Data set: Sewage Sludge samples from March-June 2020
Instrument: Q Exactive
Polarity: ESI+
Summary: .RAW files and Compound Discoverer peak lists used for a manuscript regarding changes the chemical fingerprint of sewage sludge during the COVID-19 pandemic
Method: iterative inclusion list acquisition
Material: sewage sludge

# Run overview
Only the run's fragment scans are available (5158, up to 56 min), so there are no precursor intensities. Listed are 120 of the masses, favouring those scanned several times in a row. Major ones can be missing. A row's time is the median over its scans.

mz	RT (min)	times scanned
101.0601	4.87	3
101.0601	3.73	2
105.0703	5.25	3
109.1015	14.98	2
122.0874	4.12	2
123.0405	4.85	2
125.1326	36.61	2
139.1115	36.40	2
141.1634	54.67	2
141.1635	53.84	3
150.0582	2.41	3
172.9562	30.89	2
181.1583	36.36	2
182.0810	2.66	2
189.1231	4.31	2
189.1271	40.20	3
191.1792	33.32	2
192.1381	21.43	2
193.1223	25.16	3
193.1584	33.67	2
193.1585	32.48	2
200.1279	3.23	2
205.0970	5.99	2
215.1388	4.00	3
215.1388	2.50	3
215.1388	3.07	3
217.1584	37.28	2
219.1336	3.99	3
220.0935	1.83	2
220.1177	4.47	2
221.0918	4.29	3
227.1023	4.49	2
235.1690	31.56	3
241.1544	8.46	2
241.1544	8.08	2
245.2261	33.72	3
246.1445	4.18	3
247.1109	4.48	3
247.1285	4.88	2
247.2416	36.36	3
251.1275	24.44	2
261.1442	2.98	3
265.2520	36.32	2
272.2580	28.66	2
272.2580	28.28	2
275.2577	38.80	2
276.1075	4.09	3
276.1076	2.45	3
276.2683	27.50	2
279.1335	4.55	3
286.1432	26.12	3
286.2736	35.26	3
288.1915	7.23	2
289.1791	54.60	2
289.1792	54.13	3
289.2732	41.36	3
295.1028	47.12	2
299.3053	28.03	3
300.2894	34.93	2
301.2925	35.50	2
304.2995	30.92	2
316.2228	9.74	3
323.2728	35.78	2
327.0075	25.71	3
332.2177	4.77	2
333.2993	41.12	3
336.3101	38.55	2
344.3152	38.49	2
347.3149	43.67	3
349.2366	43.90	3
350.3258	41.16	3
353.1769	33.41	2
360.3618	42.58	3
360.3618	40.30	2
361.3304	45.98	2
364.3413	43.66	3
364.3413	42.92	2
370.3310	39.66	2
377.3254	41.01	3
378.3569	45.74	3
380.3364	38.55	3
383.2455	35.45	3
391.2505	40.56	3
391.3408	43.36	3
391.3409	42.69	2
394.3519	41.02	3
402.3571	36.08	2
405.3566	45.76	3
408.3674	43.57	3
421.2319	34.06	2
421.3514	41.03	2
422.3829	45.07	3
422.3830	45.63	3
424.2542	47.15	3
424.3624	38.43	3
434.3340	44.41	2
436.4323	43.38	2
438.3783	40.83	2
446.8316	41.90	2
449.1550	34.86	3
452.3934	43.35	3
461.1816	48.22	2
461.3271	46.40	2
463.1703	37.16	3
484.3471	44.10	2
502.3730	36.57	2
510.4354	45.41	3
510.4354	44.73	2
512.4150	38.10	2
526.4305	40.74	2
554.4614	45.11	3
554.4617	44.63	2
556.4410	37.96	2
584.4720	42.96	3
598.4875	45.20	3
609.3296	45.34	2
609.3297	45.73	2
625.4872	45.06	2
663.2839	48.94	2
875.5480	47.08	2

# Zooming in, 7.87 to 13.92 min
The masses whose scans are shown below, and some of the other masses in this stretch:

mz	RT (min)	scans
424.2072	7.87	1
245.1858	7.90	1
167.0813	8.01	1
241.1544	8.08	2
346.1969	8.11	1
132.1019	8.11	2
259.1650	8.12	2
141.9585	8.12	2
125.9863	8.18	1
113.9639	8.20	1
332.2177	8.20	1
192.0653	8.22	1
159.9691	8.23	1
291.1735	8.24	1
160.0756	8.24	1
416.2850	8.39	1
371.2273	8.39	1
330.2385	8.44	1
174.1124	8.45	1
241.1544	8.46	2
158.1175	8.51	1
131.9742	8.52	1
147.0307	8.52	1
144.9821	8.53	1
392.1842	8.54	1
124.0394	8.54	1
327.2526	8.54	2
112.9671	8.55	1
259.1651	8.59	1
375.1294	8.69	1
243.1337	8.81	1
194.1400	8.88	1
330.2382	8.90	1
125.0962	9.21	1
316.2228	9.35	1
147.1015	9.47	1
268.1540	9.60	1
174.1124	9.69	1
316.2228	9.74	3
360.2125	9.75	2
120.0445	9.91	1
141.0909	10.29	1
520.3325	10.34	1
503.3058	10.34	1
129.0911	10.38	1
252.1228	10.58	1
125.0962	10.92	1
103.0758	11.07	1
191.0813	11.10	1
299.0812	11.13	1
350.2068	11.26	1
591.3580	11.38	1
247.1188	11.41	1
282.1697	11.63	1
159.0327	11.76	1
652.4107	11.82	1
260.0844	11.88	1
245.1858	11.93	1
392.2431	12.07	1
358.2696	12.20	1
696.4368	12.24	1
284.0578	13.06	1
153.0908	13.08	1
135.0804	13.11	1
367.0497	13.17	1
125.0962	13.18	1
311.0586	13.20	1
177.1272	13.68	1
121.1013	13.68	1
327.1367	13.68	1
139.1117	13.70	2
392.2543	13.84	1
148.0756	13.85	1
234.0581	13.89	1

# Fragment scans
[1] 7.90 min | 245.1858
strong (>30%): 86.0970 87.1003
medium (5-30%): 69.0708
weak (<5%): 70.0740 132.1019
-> C12H25N2O3+; most likely C12H24N2O3 as [M+H]+. No structure assigned. Confidence 0.95. Likely class: Carboxylic acids and derivatives.
Assigned peaks: m/z 86.0970 C5H12N+; m/z 69.0708 C5H9+
Possible structures for C12H24N2O3 [M+H]+ (probability): Isoleucylisoleucine, CCC(C)C(N)C(=O)NC(C(=O)O)C(C)CC: 0.06; Leucylleucine, CC(C)CC(N)C(=O)NC(CC(C)C)C(=O)O: 0.05; H-Leu-Ile-OH, CCC(C)C(NC(=O)C(N)CC(C)C)C(=O)O: 0.05; H-Ile-Leu-OH, CCC(C)C(N)C(=O)NC(CC(C)C)C(=O)O: 0.04; other: 0.80

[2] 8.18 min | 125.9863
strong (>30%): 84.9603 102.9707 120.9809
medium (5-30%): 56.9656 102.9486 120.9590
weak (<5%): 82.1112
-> Likely inorganic or metal-containing ion. Confidence 0.80.

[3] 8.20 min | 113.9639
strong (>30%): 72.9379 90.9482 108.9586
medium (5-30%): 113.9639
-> Reads as iron adduct ion (FeC2H4NO+). Confidence 0.97.

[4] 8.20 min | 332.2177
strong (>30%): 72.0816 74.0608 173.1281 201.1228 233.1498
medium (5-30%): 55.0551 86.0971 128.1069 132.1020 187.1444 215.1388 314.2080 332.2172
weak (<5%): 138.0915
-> C15H30N3O5+; most likely C15H29N3O5 as [M+H]+. No structure assigned. Confidence 1.00. Likely class: Polypeptides.
Assigned peaks: m/z 332.2172 C15H30N3O5+ (precursor); m/z 314.2080 C15H28N3O4+ (H2O lost); m/z 233.1498 C10H21N2O4+ (C5H9NO lost); m/z 215.1388 C10H19N2O3+; m/z 187.1444 C9H19N2O2+; m/z 173.1281 C8H17N2O2+; m/z 138.0915 C8H12NO+; m/z 132.1020 C6H14NO2+; m/z 128.1069 C7H14NO+; m/z 86.0971 C5H12N+; m/z 74.0608 C3H8NO+; m/z 72.0816 C4H10N+; m/z 55.0551 C4H7+
Possible structures for C15H29N3O5 [M+H]+ (probability): Val-Thr-Leu, CC(C)CC(NC(=O)C(NC(=O)C(N)C(C)C)C(C)O)C(=O)O: 0.16; Val-Thr-Ile, CCC(C)C(NC(=O)C(NC(=O)C(N)C(C)C)C(C)O)C(=O)O: 0.06; other: 0.78

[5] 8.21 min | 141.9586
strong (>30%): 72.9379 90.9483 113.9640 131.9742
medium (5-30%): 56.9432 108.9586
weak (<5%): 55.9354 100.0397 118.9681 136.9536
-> Likely inorganic or metal-containing ion. Confidence 0.80.

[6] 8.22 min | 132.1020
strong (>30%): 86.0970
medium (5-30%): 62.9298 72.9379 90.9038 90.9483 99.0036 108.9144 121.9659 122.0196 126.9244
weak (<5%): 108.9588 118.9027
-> [M+H]+ of C6H13NO2; a weak lead is Leucine, CC(C)CC(N)C(=O)O or something close to it. Confidence 0.57.
Assigned peaks: m/z 86.0970 C5H12N+ (CH2O2 lost)

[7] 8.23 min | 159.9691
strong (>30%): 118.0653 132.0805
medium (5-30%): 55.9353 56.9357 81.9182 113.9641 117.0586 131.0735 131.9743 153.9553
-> Neutral losses: CO to 131.9743.

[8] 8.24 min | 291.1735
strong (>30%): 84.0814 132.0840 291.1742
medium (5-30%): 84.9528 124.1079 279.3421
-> C13H27N2O3S+; most likely C13H26N2O3S as [M+H]+. No structure assigned. This scan alone may not settle the call. Confidence 0.93.
Assigned peaks: m/z 291.1742 C13H27N2O3S+ (precursor); m/z 132.0840 C6H14NS+; m/z 84.0814 C5H10N+

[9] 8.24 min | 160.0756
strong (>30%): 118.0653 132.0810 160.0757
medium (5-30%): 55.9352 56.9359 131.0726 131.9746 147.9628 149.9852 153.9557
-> C10H10NO+; most likely C10H9NO as [M+H]+. No structure assigned. Confidence 0.89.
Assigned peaks: m/z 160.0757 C10H10NO+ (precursor); m/z 132.0810 C9H10N+ (CO lost); m/z 118.0653 C8H8N+ (C2H2O lost)
Possible structures for C10H9NO [M+H]+ (probability): Indole-3-acetaldehyde, O=CCc1c[nH]c2ccccc12: 0.13; other: 0.87

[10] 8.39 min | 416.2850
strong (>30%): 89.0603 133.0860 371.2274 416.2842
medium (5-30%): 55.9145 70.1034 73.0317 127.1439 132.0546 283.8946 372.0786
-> C18H42NO9+; most likely C18H38O9 as [M+NH4]+. No structure assigned. Confidence 0.80.
Assigned peaks: m/z 416.2842 C18H42NO9+ (precursor); m/z 133.0860 C6H13O3+; m/z 89.0603 C4H9O2+
Possible structures for C18H38O9 [M+NH4]+ (probability): 3,6,9,12,15,18,21,24-octaoxahexacosan-1-ol, CCOCCOCCOCCOCCOCCOCCOCCOCCO: 0.41; other: 0.59

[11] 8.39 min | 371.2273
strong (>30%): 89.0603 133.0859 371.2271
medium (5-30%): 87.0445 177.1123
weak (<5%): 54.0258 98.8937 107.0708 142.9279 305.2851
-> The ion is C16H35O9+. Confidence 0.99. Likely class: Organooxygen compounds.
Assigned peaks: m/z 371.2271 C16H35O9+ (precursor); m/z 177.1123 C8H17O4+; m/z 133.0859 C6H13O3+; m/z 89.0603 C4H9O2+; m/z 87.0445 C4H7O2+

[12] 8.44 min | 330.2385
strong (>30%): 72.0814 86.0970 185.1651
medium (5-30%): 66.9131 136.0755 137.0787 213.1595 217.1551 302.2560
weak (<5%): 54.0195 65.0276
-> C16H32N3O4+; most likely C16H31N3O4 as [M+H]+. No structure assigned. Confidence 0.97.
Assigned peaks: m/z 217.1551 C10H21N2O3+; m/z 213.1595 C11H21N2O2+; m/z 185.1651 C10H21N2O+; m/z 136.0755 C8H10NO+; m/z 86.0970 C5H12N+; m/z 72.0814 C4H10N+
Possible structures for C16H31N3O4 [M+H]+ (probability): Leu-Val-Val, CC(C)CC(N)C(=O)NC(C(=O)NC(C(=O)O)C(C)C)C(C)C: 0.11; Ile-Val-Val, CCC(C)C(N)C(=O)NC(C(=O)NC(C(=O)O)C(C)C)C(C)C: 0.05; Val-Ile-Val, CCC(C)C(NC(=O)C(N)C(C)C)C(=O)NC(C(=O)O)C(C)C: 0.05; Val-Leu-Val, CC(C)CC(NC(=O)C(N)C(C)C)C(=O)NC(C(=O)O)C(C)C: 0.03; other: 0.76

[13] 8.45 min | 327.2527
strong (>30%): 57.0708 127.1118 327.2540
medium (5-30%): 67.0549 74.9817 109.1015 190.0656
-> Tentative composition C19H35O4+.
Assigned peaks: m/z 327.2540 C19H35O4+ (precursor); m/z 127.1118 C8H15O+; m/z 109.1015 C8H13+; m/z 67.0549 C5H7+; m/z 57.0708 C4H9+

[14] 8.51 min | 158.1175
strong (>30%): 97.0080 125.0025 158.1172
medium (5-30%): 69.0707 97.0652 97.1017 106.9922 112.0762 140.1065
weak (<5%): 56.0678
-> Tentative composition C8H16NO2+. Another ion of the same compound would help confirm this. Some main peaks are unassigned, so the spectrum may be mixed.

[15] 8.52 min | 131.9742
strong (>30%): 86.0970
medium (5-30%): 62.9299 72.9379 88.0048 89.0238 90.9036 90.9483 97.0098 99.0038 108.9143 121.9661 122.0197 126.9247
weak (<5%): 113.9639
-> Not annotated.

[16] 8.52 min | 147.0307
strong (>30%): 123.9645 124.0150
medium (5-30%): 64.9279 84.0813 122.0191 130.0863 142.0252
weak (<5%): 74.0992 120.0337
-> No confident match or formula.

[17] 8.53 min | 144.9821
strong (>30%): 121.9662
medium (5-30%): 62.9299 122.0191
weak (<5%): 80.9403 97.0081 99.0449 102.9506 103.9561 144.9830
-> Likely inorganic or metal-containing ion. Confidence 0.80.

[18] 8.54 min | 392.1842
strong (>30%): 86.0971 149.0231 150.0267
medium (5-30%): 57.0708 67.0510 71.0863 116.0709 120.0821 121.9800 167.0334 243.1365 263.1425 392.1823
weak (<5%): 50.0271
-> Neutral losses: C5H7NO3 to 263.1425. By mass alone: 116.0709 C5H10NO2+, 86.0971 C5H12N+. Commonly read as 86.0971 (leucine or isoleucine immonium), though other structures fit.

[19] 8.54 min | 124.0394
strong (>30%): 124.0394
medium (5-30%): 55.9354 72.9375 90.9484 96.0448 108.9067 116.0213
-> Tentative composition C6H6NO2+. This scan alone may not settle the call.

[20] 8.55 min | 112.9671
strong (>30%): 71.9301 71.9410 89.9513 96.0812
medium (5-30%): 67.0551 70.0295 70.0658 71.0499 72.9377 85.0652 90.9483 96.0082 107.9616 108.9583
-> Likely inorganic or metal-containing ion. This scan alone may not settle the call. Confidence 0.78.

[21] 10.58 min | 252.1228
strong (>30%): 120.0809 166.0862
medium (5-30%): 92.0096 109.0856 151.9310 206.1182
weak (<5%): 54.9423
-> C13H18NO4+; most likely C13H17NO4 as [M+H]+. No structure assigned. Confidence 0.97.
Assigned peaks: m/z 206.1182 C12H16NO2+ (CH2O2 lost); m/z 166.0862 C9H12NO2+ (C4H6O2 lost); m/z 120.0809 C8H10N+

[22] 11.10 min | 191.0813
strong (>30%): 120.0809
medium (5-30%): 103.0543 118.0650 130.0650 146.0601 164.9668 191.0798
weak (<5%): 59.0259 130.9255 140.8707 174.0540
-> C10H11N2O2+; most likely C10H10N2O2 as [M+H]+. No structure assigned. Confidence 0.85.
Assigned peaks: m/z 191.0798 C10H11N2O2+ (precursor); m/z 146.0601 C9H8NO+ (CH3NO lost); m/z 130.0650 C9H8N+ (CH3NO2 lost); m/z 120.0809 C8H10N+ (C2HNO2 lost); m/z 118.0650 C8H8N+ (C2H3NO2 lost); m/z 103.0543 C8H7+ (C2H4N2O2 lost)
Possible structures for C10H10N2O2 [M+H]+ (probability): 5-benzylhydantoin, O=C1NC(=O)C(Cc2ccccc2)N1: 0.36; other: 0.64

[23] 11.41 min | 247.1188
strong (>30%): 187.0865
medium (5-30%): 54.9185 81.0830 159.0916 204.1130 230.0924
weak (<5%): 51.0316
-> C12H15N4O2+; most likely C12H14N4O2 as [M+H]+. No structure assigned. Confidence 0.98.
Assigned peaks: m/z 230.0924 C12H12N3O2+ (NH3 lost); m/z 204.1130 C11H14N3O+ (HNCO lost); m/z 187.0865 C11H11N2O+ (CH4N2O lost); m/z 159.0916 C10H11N2+ (C2H4N2O2 lost)

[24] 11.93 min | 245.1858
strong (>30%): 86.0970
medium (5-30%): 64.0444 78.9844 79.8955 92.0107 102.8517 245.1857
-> C12H25N2O3+; most likely C12H24N2O3 as [M+H]+. No structure assigned. Confidence 0.96.
Assigned peaks: m/z 245.1857 C12H25N2O3+ (precursor); m/z 86.0970 C5H12N+

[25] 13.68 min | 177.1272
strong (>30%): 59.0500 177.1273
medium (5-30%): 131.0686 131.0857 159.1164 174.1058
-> The ion is C12H17O+. Confidence 0.99.
Assigned peaks: m/z 177.1273 C12H17O+ (precursor); m/z 159.1164 C12H15+ (H2O lost); m/z 131.0857 C10H11+ (C2H6O lost); m/z 59.0500 C3H7O+

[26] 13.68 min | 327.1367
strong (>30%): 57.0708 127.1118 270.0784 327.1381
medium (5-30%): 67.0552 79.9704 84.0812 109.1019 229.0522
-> The ion is C18H20ClN4+. Confidence 0.97.
Assigned peaks: m/z 327.1381 C18H20ClN4+ (precursor); m/z 109.1019 C8H13+; m/z 84.0812 C5H10N+; m/z 67.0552 C5H7+; m/z 57.0708 C4H9+

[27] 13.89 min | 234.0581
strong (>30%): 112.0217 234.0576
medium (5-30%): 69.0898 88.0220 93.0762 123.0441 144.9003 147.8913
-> Ion C12H12NO2S+; neutral C12H11NO2S, RDBE 8; structure open.
Assigned peaks: m/z 234.0576 C12H12NO2S+ (precursor); m/z 123.0441 C7H7O2+; m/z 112.0217 C5H6NS+; m/z 88.0220 C3H6NS+

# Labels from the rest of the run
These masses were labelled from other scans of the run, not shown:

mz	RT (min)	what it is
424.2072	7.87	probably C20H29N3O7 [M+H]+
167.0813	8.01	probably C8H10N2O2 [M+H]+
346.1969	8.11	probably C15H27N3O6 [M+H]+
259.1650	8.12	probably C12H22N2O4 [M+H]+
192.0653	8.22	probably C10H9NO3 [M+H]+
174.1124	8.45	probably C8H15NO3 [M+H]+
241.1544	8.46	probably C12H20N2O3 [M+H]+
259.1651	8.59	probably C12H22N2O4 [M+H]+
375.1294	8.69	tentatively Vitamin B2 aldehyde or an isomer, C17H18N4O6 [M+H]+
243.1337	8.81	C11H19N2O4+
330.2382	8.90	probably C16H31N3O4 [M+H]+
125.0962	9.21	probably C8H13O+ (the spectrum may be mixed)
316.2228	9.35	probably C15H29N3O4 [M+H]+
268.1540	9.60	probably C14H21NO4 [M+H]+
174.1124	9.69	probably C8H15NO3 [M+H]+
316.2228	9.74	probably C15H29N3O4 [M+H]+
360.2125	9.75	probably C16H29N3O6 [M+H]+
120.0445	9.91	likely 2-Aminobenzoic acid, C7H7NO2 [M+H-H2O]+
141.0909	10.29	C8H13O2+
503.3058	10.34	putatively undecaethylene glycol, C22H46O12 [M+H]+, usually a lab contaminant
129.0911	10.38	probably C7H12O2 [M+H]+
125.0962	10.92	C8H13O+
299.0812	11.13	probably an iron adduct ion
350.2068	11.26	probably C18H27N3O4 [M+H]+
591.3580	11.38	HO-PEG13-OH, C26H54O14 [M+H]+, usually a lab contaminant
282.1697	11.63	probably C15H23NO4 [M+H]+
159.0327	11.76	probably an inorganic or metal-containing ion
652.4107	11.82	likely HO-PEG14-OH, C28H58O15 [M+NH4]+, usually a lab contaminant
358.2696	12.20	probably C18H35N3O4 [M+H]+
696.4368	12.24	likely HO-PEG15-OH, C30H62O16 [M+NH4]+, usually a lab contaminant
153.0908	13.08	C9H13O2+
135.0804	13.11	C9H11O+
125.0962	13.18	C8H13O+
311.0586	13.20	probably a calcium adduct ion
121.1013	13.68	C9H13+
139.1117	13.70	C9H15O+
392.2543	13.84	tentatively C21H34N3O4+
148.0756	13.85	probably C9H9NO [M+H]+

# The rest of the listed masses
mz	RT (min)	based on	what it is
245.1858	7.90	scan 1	probably C12H24N2O3 [M+H]+
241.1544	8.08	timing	probably [M+H-H2O]+ of the molecule that gives 259.1650 (C12H22N2O4)
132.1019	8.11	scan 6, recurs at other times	tentatively Leucine or an isomer, C6H13NO2 [M+H]+ (perhaps background, or a peak's tail)
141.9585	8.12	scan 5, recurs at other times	probably an inorganic or metal-containing ion (perhaps background, or a peak's tail)
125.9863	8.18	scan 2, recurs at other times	probably an inorganic or metal-containing ion (perhaps background, or a peak's tail)
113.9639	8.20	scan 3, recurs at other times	probably an iron adduct ion (perhaps background, or a peak's tail)
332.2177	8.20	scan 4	probably C15H29N3O5 [M+H]+
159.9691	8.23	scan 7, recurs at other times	unknown (perhaps background, or a peak's tail)
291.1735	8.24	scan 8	probably C13H26N2O3S [M+H]+
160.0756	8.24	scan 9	probably C10H9NO [M+H]+
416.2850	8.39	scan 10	probably C18H38O9 [M+NH4]+
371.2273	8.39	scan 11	C16H35O9+
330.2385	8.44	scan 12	probably C16H31N3O4 [M+H]+
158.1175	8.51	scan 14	tentatively C8H16NO2+ (the spectrum may be mixed)
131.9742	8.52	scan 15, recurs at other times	unknown (perhaps background, or a peak's tail)
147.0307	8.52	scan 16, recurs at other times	unknown (perhaps background, or a peak's tail)
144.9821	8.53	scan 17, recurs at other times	probably an inorganic or metal-containing ion (perhaps background, or a peak's tail)
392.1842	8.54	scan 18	unknown
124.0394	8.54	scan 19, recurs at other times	tentatively C6H6NO2+ (perhaps background, or a peak's tail)
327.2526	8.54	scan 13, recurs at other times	tentatively C19H35O4+ (perhaps background, or a peak's tail)
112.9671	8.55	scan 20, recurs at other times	probably an inorganic or metal-containing ion (perhaps background, or a peak's tail)
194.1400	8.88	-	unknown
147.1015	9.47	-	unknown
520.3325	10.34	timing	probably [M+NH4]+ of the molecule that gives 503.3058 (putatively undecaethylene glycol), usually a lab contaminant
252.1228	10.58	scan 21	probably C13H17NO4 [M+H]+
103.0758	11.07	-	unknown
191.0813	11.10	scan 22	probably C10H10N2O2 [M+H]+
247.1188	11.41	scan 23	probably C12H14N4O2 [M+H]+
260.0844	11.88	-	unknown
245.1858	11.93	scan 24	probably C12H24N2O3 [M+H]+
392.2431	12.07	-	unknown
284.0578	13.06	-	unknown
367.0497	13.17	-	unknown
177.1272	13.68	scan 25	C12H17O+
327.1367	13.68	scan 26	C18H20ClN4+
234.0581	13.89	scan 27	C12H12NO2S+

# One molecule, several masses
- At 8.12 min, 2 masses probably come from one molecule, C12H22N2O4: 259.1650 [M+H]+ and 241.1544 [M+H-H2O]+.
- At 10.34 min, 2 masses probably come from one molecule, putatively undecaethylene glycol (C22H46O12), usually a lab contaminant: 503.3058 [M+H]+ and 520.3325 [M+NH4]+.